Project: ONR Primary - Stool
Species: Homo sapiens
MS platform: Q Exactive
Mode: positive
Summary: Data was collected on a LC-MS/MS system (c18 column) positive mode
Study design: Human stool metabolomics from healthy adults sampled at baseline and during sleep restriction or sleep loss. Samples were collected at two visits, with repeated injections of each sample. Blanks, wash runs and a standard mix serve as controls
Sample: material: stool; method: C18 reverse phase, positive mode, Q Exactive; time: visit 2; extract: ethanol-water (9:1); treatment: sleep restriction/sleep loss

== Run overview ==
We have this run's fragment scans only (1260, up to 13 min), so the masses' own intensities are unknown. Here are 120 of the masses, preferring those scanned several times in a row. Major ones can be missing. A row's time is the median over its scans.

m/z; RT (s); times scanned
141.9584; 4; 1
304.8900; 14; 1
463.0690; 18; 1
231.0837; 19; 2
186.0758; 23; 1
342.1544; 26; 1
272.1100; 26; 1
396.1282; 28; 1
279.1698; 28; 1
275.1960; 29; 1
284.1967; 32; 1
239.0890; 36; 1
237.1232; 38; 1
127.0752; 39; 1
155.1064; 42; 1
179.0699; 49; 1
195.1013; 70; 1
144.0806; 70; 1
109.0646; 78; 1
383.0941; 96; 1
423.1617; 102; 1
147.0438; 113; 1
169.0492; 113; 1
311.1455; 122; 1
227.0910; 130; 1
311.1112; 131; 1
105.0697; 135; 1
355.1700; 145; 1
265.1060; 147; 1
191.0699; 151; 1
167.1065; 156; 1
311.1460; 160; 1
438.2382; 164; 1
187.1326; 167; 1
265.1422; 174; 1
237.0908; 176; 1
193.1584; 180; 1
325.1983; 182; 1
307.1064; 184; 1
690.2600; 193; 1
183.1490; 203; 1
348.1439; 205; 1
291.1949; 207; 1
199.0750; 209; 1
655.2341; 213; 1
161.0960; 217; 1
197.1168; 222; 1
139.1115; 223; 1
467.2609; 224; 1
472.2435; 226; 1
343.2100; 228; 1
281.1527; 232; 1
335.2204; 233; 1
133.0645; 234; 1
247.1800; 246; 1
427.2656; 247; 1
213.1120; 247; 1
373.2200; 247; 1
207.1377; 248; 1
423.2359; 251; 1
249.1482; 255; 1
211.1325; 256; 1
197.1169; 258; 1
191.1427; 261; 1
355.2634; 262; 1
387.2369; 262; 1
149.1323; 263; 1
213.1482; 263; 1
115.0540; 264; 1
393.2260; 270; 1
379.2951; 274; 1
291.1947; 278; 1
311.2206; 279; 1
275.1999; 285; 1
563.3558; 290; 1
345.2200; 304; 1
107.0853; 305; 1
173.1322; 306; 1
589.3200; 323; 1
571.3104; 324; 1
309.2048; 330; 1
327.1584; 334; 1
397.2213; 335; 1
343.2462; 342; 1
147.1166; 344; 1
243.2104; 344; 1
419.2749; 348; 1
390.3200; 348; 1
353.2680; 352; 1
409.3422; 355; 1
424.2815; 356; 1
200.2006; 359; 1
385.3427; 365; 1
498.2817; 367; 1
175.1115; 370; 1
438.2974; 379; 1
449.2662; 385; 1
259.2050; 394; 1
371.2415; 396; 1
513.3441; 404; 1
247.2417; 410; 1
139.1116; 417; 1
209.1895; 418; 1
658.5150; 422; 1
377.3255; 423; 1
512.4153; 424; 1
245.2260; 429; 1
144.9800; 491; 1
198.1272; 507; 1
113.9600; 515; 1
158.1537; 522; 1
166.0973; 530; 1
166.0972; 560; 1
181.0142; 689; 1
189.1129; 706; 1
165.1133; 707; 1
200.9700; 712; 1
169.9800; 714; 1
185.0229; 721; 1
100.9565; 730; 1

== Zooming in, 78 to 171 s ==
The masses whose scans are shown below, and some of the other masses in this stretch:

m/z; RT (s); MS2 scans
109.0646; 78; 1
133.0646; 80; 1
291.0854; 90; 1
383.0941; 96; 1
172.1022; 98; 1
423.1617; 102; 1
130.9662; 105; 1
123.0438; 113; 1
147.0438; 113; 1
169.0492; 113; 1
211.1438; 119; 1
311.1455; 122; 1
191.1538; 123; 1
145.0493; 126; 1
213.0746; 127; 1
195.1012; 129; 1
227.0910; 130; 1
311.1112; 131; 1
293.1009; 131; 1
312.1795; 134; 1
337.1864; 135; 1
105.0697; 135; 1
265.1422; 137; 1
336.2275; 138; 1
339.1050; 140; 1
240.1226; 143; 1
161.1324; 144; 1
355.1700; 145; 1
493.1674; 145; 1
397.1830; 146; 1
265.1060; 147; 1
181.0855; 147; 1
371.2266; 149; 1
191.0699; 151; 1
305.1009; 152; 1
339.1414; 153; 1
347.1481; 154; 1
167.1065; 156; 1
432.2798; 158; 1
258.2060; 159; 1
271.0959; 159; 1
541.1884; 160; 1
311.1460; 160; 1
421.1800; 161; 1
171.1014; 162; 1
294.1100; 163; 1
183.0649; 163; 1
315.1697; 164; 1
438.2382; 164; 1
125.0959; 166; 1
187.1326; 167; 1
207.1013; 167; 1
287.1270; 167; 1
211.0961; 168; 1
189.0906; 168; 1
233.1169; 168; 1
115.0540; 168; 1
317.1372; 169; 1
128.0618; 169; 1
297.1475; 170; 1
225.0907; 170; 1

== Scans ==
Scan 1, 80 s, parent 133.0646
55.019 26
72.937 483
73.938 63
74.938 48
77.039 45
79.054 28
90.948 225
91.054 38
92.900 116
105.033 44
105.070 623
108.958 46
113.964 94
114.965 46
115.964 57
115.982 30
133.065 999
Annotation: The ion is C9H9O+.

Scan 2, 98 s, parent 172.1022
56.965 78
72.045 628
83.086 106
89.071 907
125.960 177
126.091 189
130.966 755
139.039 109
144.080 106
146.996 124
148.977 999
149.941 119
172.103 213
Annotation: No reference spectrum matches. No confident formula.

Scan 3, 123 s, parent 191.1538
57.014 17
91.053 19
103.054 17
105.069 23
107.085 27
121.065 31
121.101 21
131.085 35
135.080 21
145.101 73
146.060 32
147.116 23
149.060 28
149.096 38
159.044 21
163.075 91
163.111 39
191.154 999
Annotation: Best ion formula, uncertain: C12H19N2+.

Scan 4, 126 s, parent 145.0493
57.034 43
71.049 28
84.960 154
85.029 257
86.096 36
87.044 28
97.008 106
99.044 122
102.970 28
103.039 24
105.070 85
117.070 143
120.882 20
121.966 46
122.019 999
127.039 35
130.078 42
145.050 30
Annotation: The ion is C6H9O4+. Some main peaks are unassigned, so the spectrum may be mixed.

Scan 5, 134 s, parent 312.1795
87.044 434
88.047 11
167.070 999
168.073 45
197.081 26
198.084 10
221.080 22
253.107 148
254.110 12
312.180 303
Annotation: Likely formula C16H26NO5 ([M]+, ion C16H26NO5+).
Annotated peaks:
87.044: C4H7O2+
167.070: C9H11O3+
253.107: C13H17O5+ (C3H9N lost)
312.180: precursor

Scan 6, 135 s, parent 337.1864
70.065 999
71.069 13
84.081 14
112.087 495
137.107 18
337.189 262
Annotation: Likely formula C16H24N4O4 ([M+H]+, ion C16H25N4O4+). A better scan would help confirm this.
Annotated peaks:
70.065: C4H8N+
112.087: C5H10N3+
337.189: precursor

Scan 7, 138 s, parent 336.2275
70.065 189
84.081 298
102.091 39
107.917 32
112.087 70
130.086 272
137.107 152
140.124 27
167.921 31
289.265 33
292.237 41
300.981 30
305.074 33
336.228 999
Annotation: Best ion formula, uncertain: C18H30N3O3+. A better scan would help confirm this.
Annotated peaks:
70.065: C4H8N+
84.081: C5H10N+
102.091: C5H12NO+
112.087: C5H10N3+
130.086: C6H12NO2+
137.107: C8H13N2+
292.237: C17H30N3O+ (CO2 lost)
336.228: precursor

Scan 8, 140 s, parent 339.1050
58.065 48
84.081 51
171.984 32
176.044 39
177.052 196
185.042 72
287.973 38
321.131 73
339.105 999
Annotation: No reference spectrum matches. No confident formula. Mass differences fit C6H10O5 to 177.052. By mass alone: 84.081 C5H10N+, 58.065 C3H8N+.

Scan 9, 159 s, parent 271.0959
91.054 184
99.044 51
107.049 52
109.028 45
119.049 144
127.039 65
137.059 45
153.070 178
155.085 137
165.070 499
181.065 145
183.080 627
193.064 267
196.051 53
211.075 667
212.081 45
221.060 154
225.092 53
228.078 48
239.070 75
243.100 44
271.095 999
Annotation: The ion is C16H15O4+. Class: Stilbenes.
Annotated peaks:
91.054: C7H7+
99.044: C5H7O2+
107.049: C7H7O+
109.028: C6H5O2+
119.049: C8H7O+
127.039: C6H7O3+
137.059: C8H9O2+
153.070: C12H9+
155.085: C12H11+
165.070: C13H9+
181.065: C13H9O+ (C3H6O3 lost)
183.080: C13H11O+ (C3H4O3 lost)
193.064: C14H9O+ (C2H6O3 lost)
211.075: C14H11O2+ (C2H4O2 lost)
221.060: C15H9O2+
225.092: C15H13O2+ (CH2O2 lost)
239.070: C15H11O3+ (CH4O lost)
271.095: precursor

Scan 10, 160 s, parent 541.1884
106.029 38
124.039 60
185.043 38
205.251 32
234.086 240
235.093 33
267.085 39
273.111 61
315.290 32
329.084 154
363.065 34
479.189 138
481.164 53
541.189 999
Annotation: Likely formula C23H34O13 ([M+Na]+, ion C23H34NaO13+). Class: Saccharolipids.
Annotated peaks:
185.043: C6H10NaO5+
234.086: C11H15NaO4+•
235.093: C11H16NaO4+
267.085: C13H15O6+
273.111: C16H17O4+
329.084: C12H18NaO9+
479.189: C22H32NaO10+ (CH2O3 lost)
541.189: precursor
Structure candidates for C23H34O13 [M+Na]+, most likely first:
0.17 COc1cc(CCCO)cc(OC)c1OC1OC(COC(=O)CC(C)(O)CC(=O)O)C(O)C(O)C1O (in silico)
0.83 none of these

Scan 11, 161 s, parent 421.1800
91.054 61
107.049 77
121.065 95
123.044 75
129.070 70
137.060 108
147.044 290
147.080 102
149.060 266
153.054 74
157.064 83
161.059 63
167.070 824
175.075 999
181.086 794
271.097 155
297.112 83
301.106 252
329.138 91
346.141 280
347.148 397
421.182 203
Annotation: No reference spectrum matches. No confident formula. By mass alone: 153.054 C8H9O3+, 147.080 C10H11O+, 129.070 C10H9+, 123.044 C7H7O2+, 121.065 C8H9O+, 107.049 C7H7O+, 91.054 C7H7+.

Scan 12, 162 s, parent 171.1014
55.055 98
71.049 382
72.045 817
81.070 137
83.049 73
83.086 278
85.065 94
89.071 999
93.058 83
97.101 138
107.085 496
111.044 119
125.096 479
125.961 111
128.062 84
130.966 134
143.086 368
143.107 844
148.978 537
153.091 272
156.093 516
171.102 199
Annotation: The ion is C9H15O3+. A better scan would help confirm this.

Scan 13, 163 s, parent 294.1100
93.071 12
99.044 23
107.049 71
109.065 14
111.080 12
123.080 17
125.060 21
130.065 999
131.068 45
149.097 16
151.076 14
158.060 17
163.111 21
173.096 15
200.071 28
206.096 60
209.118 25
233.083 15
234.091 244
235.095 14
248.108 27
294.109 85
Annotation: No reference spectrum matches. No confident formula. By mass alone: 130.065 C9H8N+, 107.049 C7H7O+.

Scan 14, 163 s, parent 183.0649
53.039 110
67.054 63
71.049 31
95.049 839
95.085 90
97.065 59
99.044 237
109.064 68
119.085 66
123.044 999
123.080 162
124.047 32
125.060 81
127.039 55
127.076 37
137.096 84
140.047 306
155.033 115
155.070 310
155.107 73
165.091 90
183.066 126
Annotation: The ion is C9H11O4+.
Annotated peaks:
53.039: C4H5+
67.054: C5H7+
95.049: C6H7O+ (C3H4O3 lost)
95.085: C7H11+ (C2O4 lost)
97.065: C6H9O+ (C3H2O3 lost)
99.044: C5H7O2+ (C4H4O2 lost)
109.064: C7H9O+ (C2H2O3 lost)
123.044: C7H7O2+ (C2H4O2 lost)
125.060: C7H9O2+ (C2H2O2 lost)
127.039: C6H7O3+ (C3H4O lost)
140.047: C7H8O3+•
155.033: C7H7O4+ (C2H4 lost)
155.070: C8H11O3+ (CO lost)
183.066: precursor

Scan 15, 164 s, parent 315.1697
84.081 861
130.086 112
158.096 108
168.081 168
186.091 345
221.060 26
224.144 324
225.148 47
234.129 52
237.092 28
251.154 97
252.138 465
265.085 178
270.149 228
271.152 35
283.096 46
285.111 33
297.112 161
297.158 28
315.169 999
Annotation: The ion is C18H23N2O3+.
Annotated peaks:
84.081: C5H10N+
130.086: C6H12NO2+
158.096: C11H12N+
168.081: C12H10N+
186.091: C12H12NO+
224.144: C16H18N+ (C2H5NO3 lost)
251.154: C17H19N2+ (CH2O2 + H2O lost)
252.138: C17H18NO+ (CH5NO2 lost)
270.149: C17H20NO2+ (CH3NO lost)
315.169: precursor

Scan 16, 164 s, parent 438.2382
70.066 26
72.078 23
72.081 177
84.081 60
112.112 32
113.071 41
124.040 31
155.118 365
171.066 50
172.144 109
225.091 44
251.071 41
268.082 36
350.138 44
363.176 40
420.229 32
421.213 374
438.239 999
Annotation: Formula C25H31N3O4, ion [M+H]+. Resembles Lunarine (O=C1CCC23C=CC(O)=NCCCCNCCCN=C(O)C=Cc4ccc(c2c4)OC3C1) but not peak for peak; possibly an isomer.
Annotated peaks:
70.066: C4H8N+
72.081: C4H10N+
84.081: C5H10N+
112.112: C7H14N+
113.071: C5H9N2O+
155.118: C8H15N2O+
172.144: C8H18N3O+
225.091: C15H13O2+
251.071: C16H11O3+
350.138: C21H20NO4+ (C4H12N2 lost)
420.229: C25H30N3O3+ (H2O lost)
421.213: C25H29N2O4+ (NH3 lost)
438.239: precursor

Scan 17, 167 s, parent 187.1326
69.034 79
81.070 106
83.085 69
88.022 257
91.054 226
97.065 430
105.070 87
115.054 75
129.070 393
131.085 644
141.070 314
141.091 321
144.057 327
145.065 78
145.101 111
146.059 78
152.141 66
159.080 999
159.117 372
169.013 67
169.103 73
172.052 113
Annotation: The ion is C10H19O3+. A better scan would help confirm this.

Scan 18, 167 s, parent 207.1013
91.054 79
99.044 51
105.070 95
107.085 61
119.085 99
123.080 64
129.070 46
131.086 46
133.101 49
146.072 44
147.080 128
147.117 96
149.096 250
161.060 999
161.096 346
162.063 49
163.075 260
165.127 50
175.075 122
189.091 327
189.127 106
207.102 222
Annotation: Likely formula C12H14O3 ([M+H]+, ion C12H15O3+).
Annotated peaks:
91.054: C7H7+
99.044: C5H7O2+
105.070: C8H9+
107.085: C8H11+
119.085: C9H11+ (C3H4O3 lost)
123.080: C8H11O+ (C4H4O2 lost)
129.070: C10H9+ (C2H6O3 lost)
131.086: C10H11+ (C2H4O3 lost)
133.101: C10H13+ (C2H2O3 lost)
147.080: C10H11O+ (C2H4O2 lost)
149.096: C10H13O+ (C2H2O2 lost)
161.060: C10H9O2+ (C2H6O lost)
161.096: C11H13O+ (CH2O2 lost)
163.075: C10H11O2+ (C2H4O lost)
175.075: C11H11O2+ (CH4O lost)
189.091: C12H13O2+ (H2O lost)
207.102: precursor
Structure candidates for C12H14O3 [M+H]+, most likely first:
0.43 COc1cc(CCCO)cc2ccoc12
0.57 none of these

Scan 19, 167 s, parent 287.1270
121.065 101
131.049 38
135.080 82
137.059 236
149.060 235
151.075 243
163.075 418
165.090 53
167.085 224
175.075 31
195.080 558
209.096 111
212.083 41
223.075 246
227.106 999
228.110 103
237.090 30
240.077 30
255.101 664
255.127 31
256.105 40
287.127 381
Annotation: The ion is C17H19O4+.
Annotated peaks:
121.065: C8H9O+
135.080: C9H11O+
137.059: C8H9O2+
149.060: C9H9O2+
151.075: C9H11O2+
163.075: C10H11O2+
165.090: C10H13O2+
167.085: C13H11+
195.080: C14H11O+ (C3H8O3 lost)
209.096: C15H13O+ (C2H6O3 lost)
223.075: C15H11O2+
227.106: C15H15O2+ (C2H4O2 lost)
255.101: C16H15O3+ (CH4O lost)
287.127: precursor

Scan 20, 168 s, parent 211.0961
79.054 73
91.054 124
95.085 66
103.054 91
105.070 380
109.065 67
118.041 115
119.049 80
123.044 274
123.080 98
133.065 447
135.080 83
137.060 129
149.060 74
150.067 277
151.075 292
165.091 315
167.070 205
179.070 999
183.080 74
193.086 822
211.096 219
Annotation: The ion is C11H15O4+.
Annotated peaks:
79.054: C6H7+
91.054: C7H7+
95.085: C7H11+
103.054: C8H7+
105.070: C8H9+
109.065: C7H9O+
118.041: C8H6O+•
119.049: C8H7O+ (C3H8O3 lost)
123.044: C7H7O2+ (C4H8O2 lost)
123.080: C8H11O+ (C3H4O3 lost)
133.065: C9H9O+ (C2H6O3 lost)
135.080: C9H11O+ (C2H4O3 lost)
137.060: C8H9O2+ (C3H6O2 lost)
149.060: C9H9O2+ (C2H6O2 lost)
150.067: C9H10O2+•
151.075: C9H11O2+ (C2H4O2 lost)
165.091: C10H13O2+ (CH2O2 lost)
167.070: C9H11O3+ (C2H4O lost)
179.070: C10H11O3+ (CH4O lost)
193.086: C11H13O3+ (H2O lost)
211.096: precursor

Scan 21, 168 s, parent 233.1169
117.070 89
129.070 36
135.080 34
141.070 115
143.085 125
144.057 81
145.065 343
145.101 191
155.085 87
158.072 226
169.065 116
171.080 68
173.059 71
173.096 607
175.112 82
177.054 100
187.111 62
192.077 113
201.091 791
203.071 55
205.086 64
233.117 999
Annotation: The ion is C14H17O3+.
Annotated peaks:
117.070: C9H9+
129.070: C10H9+
135.080: C9H11O+ (C5H6O2 lost)
141.070: C11H9+ (C3H8O3 lost)
143.085: C11H11+ (C3H6O3 lost)
144.057: C10H8O+•
145.065: C10H9O+ (C4H8O2 lost)
145.101: C11H13+ (C3H4O3 lost)
155.085: C12H11+ (C2H6O3 lost)
158.072: C11H10O+•
169.065: C12H9O+
171.080: C12H11O+ (C2H6O2 lost)
173.059: C11H9O2+ (C3H8O lost)
173.096: C12H13O+ (C2H4O2 lost)
175.112: C12H15O+ (C2H2O2 lost)
177.054: C10H9O3+ (C4H8 lost)
187.111: C13H15O+ (CH2O2 lost)
201.091: C13H13O2+ (CH4O lost)
203.071: C12H11O3+ (C2H6 lost)
205.086: C12H13O3+ (C2H4 lost)
233.117: precursor

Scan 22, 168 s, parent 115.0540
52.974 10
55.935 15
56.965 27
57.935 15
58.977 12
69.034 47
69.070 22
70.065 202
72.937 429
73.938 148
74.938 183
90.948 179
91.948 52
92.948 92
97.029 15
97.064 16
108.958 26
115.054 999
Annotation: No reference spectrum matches. No confident formula.

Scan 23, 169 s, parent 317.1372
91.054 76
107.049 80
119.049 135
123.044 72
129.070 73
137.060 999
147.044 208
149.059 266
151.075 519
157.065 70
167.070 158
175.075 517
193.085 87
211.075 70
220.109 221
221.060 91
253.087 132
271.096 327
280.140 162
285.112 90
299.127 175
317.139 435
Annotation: The ion is C18H21O5+.
Annotated peaks:
91.054: C7H7+
107.049: C7H7O+
119.049: C8H7O+
123.044: C7H7O2+
129.070: C10H9+
137.060: C8H9O2+
147.044: C9H7O2+
149.059: C9H9O2+
151.075: C9H11O2+
157.065: C11H9O+
167.070: C9H11O3+
175.075: C11H11O2+
193.085: C11H13O3+
211.075: C14H11O2+
220.109: C13H16O3+•
221.060: C15H9O2+
271.096: C16H15O4+ (C2H6O lost)
285.112: C17H17O4+ (CH4O lost)
299.127: C18H19O4+ (H2O lost)
317.139: precursor

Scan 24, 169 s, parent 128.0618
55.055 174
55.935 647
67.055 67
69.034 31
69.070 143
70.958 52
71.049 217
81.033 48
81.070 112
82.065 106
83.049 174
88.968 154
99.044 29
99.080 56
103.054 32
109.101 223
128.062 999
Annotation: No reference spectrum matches. No confident formula. By mass alone: 67.055 C5H7+.

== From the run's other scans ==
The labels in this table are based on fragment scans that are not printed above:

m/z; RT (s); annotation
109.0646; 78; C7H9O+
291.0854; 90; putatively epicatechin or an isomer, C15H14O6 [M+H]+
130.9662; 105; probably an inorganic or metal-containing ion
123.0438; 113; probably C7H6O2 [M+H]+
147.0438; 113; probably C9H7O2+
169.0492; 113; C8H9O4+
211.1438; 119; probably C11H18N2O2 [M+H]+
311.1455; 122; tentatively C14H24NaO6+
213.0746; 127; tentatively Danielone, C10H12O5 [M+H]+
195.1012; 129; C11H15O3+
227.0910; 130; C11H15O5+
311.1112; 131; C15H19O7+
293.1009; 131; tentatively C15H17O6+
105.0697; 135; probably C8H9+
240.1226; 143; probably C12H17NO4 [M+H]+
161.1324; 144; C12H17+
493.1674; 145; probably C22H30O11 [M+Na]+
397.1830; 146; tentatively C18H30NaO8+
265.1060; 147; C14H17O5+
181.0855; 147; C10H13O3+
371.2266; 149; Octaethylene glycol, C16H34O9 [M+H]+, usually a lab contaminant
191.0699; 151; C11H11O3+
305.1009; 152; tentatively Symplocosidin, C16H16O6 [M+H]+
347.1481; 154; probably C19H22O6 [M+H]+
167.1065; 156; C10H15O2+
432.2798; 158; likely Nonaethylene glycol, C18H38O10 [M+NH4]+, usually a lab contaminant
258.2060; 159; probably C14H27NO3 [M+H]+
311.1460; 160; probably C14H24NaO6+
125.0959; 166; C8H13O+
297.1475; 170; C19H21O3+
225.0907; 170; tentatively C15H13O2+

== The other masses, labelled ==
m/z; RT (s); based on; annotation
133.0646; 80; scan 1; probably C9H9O+
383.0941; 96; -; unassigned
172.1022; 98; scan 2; unassigned
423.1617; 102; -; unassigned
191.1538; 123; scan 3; tentatively C12H19N2+
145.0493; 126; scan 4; probably C6H9O4+ (the spectrum may be mixed)
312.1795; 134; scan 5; probably C16H26NO5 [M]+
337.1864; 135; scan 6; probably C16H24N4O4 [M+H]+
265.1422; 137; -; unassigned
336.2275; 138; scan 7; tentatively C18H30N3O3+
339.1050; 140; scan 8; unassigned
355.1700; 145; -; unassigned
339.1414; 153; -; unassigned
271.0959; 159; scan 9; C16H15O4+
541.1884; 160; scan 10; probably C23H34O13 [M+Na]+
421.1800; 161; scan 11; unassigned
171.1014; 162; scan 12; probably C9H15O3+
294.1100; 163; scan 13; unassigned
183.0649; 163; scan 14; C9H11O4+
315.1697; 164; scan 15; C18H23N2O3+
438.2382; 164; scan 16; tentatively Lunarine or an isomer, C25H31N3O4 [M+H]+
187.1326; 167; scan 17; probably C10H19O3+
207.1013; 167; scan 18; probably C12H14O3 [M+H]+
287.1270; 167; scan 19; C17H19O4+
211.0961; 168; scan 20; C11H15O4+
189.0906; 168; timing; probably [M+H-H2O]+ of the molecule that gives 207.1013 (C12H14O3)
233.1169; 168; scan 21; C14H17O3+
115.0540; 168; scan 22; unassigned
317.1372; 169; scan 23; C18H21O5+
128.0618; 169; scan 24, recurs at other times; unassigned (perhaps background, or a peak's tail)

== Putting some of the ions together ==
- At 167 s, 2 masses probably come from one molecule, C12H14O3: 207.1013 [M+H]+ and 189.0906 [M+H-H2O]+.